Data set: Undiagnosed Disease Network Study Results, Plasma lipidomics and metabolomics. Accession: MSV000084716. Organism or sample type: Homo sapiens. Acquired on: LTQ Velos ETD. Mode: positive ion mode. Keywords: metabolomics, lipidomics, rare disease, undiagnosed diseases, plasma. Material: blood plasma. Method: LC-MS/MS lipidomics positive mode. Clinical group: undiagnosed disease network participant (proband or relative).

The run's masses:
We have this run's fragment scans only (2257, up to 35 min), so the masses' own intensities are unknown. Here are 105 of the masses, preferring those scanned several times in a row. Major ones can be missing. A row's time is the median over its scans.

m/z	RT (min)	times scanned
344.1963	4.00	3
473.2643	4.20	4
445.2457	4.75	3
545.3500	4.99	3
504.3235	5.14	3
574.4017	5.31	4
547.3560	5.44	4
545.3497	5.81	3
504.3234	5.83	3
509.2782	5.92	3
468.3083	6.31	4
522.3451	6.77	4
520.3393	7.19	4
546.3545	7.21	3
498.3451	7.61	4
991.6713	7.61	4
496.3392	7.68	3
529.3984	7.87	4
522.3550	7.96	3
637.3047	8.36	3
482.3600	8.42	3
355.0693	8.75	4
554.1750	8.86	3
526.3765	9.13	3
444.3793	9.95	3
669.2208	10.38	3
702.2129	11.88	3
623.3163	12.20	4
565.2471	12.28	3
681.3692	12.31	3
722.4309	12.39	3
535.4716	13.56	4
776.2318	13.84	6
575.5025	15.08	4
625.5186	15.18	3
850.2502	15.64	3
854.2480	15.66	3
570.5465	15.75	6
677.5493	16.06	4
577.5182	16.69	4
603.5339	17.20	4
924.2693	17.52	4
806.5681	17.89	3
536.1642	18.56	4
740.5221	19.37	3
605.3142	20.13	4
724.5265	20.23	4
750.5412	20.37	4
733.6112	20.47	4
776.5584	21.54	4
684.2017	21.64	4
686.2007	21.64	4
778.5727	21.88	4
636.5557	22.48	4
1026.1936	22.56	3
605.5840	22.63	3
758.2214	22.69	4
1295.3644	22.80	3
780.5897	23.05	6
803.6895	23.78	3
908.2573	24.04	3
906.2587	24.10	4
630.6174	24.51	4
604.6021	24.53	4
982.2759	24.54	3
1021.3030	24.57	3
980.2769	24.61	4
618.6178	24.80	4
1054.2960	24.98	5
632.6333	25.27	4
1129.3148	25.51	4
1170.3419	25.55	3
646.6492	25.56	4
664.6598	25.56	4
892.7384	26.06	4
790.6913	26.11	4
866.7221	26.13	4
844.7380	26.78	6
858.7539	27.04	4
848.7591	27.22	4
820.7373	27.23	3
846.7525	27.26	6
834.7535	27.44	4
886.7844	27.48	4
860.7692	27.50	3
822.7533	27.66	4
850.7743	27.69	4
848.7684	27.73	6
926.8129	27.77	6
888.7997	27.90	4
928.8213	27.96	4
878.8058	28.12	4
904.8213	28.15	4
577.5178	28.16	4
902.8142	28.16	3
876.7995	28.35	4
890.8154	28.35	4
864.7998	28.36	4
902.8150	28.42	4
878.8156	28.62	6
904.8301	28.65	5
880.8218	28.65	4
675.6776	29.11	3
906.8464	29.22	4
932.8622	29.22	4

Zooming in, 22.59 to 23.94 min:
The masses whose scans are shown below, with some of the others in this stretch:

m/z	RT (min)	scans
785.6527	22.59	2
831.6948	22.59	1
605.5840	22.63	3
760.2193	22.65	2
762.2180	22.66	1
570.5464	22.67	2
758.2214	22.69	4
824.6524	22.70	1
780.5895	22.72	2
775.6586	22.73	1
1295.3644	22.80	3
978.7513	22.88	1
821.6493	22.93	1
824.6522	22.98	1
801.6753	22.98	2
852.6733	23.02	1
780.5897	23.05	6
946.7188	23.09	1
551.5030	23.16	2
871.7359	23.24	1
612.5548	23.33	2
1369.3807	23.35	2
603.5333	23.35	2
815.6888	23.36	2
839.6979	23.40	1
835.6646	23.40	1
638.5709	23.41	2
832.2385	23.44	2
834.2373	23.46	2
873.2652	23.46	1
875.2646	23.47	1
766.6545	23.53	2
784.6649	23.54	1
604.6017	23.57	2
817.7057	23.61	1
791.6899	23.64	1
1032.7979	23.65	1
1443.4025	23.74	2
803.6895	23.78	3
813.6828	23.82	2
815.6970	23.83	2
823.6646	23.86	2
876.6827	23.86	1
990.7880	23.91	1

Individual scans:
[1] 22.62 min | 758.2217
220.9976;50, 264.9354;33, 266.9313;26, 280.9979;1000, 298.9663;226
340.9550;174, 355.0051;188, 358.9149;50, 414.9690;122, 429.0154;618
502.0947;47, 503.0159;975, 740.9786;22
Reads as siloxane background ion. A better scan would help confirm this. Estimated probability 0.93.

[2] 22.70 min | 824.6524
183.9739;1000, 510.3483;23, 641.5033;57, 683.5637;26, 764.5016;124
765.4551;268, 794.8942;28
Tentative composition C48H91NO7P+. A better scan would help confirm this. Much of the strong signal is not assigned to this ion.

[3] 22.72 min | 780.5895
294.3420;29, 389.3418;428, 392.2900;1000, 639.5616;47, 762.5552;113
Tentative composition C45H83NO7P+.

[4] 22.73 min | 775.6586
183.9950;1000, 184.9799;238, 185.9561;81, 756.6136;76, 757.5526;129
Tentative composition C44H90N2O6P+. What was isolated is the M+2 isotope of that ion.

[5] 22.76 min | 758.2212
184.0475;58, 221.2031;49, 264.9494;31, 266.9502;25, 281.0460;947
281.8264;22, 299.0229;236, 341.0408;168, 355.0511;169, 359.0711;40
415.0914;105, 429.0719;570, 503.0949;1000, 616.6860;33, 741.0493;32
Reads as siloxane background ion. A better scan would help confirm this. Estimated probability 0.93.

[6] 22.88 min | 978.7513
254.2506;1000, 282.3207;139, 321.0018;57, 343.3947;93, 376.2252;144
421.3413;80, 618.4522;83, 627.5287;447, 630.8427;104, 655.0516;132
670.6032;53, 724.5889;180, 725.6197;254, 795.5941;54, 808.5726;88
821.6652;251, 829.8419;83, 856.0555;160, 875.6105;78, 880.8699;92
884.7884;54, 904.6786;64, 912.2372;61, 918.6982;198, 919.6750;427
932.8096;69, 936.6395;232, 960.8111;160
Tentative composition C57H105NO9P+.

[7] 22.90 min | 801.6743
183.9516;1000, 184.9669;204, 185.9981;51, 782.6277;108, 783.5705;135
Tentative composition C46H92N2O6P+. What was isolated is the M+2 isotope of that ion.

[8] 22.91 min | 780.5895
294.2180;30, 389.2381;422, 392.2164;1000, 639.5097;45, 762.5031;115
Tentative composition C45H83NO7P+. A better scan would help confirm this.

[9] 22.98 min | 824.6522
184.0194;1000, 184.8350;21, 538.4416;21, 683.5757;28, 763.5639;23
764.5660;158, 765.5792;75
Tentative composition C48H91NO7P+. A better scan would help confirm this. Much of the strong signal is not assigned to this ion.

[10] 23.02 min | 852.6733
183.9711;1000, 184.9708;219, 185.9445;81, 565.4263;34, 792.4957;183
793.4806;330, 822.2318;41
Tentative composition C50H93NO7P+. What was isolated is the M+2 isotope of that ion.

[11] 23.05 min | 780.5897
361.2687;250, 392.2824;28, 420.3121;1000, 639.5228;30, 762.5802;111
Tentative composition C45H83NO7P+. Estimated probability 0.72.
Peak formulas, by exact mass: 420.3121: C25H42NO4+ | 762.5802: C45H81NO6P+

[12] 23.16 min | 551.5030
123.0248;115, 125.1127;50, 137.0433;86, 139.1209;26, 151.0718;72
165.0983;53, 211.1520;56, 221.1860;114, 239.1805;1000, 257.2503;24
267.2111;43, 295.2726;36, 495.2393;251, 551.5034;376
The ion is C35H67O4+. A better scan would help confirm this. Estimated probability 0.98.
Peak formulas, by exact mass: 239.1805: C18H23+ | 267.2111: C20H27+ | 551.5034: precursor

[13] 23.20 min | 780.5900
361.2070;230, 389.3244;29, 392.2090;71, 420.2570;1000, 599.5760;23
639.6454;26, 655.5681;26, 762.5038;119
The ion is C45H83NO7P+. A better scan would help confirm this. Estimated probability 0.98.

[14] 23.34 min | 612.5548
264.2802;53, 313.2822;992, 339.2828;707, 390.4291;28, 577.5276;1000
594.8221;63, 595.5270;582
Tentative composition C37H74NO5+. Much of the strong signal is not assigned to this ion.

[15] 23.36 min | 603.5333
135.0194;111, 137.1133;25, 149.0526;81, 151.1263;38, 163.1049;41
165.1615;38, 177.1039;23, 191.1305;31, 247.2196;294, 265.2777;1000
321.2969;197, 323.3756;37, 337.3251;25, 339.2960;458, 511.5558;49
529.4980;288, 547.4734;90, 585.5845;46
The ion is C39H71O4+. A better scan would help confirm this. Much of the strong signal is not assigned to this ion.

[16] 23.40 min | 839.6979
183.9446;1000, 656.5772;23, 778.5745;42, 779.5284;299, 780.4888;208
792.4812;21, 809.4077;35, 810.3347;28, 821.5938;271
Tentative composition C49H96N2O6P+. A better scan would help confirm this. Much of the strong signal is not assigned to this ion.

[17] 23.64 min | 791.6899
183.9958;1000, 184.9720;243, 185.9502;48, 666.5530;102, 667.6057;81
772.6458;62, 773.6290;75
Tentative composition C45H94N2O6P+. What was isolated is the M+2 isotope of that ion.

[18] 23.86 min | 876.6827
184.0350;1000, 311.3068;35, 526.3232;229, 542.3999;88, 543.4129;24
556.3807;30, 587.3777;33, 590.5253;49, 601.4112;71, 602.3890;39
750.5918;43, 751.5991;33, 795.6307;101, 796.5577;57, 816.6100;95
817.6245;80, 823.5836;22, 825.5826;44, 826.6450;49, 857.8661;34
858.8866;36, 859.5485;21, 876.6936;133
Tentative composition C52H95NO7P+. A better scan would help confirm this.

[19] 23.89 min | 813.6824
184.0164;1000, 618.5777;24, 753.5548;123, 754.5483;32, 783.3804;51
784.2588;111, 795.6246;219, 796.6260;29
Lipid SM 42:2;O2 (C47H93N2O6P, [M+H]+); chains and positions are not fixed. A better scan would help confirm this. Estimated probability 0.93.
Peak formulas, by exact mass: 184.0164: C7H7NO3P+

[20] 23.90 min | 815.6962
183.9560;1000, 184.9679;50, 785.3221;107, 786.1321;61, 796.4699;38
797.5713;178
Tentative composition C47H96N2O6P+. A better scan would help confirm this.

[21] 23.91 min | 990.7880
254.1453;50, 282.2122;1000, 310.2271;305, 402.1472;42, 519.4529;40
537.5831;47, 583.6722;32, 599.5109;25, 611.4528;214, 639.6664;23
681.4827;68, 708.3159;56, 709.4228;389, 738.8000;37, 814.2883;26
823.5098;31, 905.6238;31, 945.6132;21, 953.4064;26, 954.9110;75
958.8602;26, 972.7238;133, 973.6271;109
Tentative composition C59H109NO8P+. A better scan would help confirm this.

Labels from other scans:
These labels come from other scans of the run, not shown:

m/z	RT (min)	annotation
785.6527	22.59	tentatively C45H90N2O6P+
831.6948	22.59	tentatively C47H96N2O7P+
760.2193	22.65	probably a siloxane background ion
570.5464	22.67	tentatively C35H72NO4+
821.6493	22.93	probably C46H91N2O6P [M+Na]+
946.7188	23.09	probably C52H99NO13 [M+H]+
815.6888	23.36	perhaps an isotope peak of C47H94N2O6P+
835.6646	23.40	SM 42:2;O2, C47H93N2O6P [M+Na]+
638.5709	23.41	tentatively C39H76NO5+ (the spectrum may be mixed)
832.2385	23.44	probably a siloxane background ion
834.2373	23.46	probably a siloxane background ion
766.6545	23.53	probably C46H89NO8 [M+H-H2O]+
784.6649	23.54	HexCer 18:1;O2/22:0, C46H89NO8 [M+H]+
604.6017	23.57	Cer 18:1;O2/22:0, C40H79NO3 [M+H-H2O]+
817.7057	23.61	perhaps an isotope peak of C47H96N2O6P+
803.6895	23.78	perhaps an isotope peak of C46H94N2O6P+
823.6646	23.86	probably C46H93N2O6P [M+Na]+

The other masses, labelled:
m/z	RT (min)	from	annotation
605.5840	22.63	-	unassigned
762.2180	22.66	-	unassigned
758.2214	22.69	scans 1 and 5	probably a siloxane background ion
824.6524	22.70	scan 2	tentatively C48H91NO7P+ (the spectrum may be mixed)
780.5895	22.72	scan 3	tentatively C45H83NO7P+
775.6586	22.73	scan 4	perhaps an isotope peak of C44H90N2O6P+
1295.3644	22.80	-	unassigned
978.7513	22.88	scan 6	tentatively C57H105NO9P+
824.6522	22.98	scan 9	tentatively C48H91NO7P+ (the spectrum may be mixed)
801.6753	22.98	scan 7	perhaps an isotope peak of C46H92N2O6P+
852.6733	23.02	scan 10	perhaps an isotope peak of C50H93NO7P+
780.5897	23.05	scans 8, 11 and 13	tentatively C45H83NO7P+
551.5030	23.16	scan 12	probably C35H67O4+
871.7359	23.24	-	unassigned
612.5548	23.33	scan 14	tentatively C37H74NO5+ (the spectrum may be mixed)
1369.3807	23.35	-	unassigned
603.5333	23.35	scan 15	probably C39H71O4+ (the spectrum may be mixed)
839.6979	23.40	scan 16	tentatively C49H96N2O6P+ (the spectrum may be mixed)
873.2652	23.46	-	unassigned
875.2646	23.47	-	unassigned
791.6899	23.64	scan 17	perhaps an isotope peak of C45H94N2O6P+
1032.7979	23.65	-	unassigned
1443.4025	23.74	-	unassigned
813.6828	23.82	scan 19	likely SM 42:2;O2, C47H93N2O6P [M+H]+
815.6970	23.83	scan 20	tentatively C47H96N2O6P+
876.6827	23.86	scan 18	tentatively C52H95NO7P+
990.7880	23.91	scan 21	tentatively C59H109NO8P+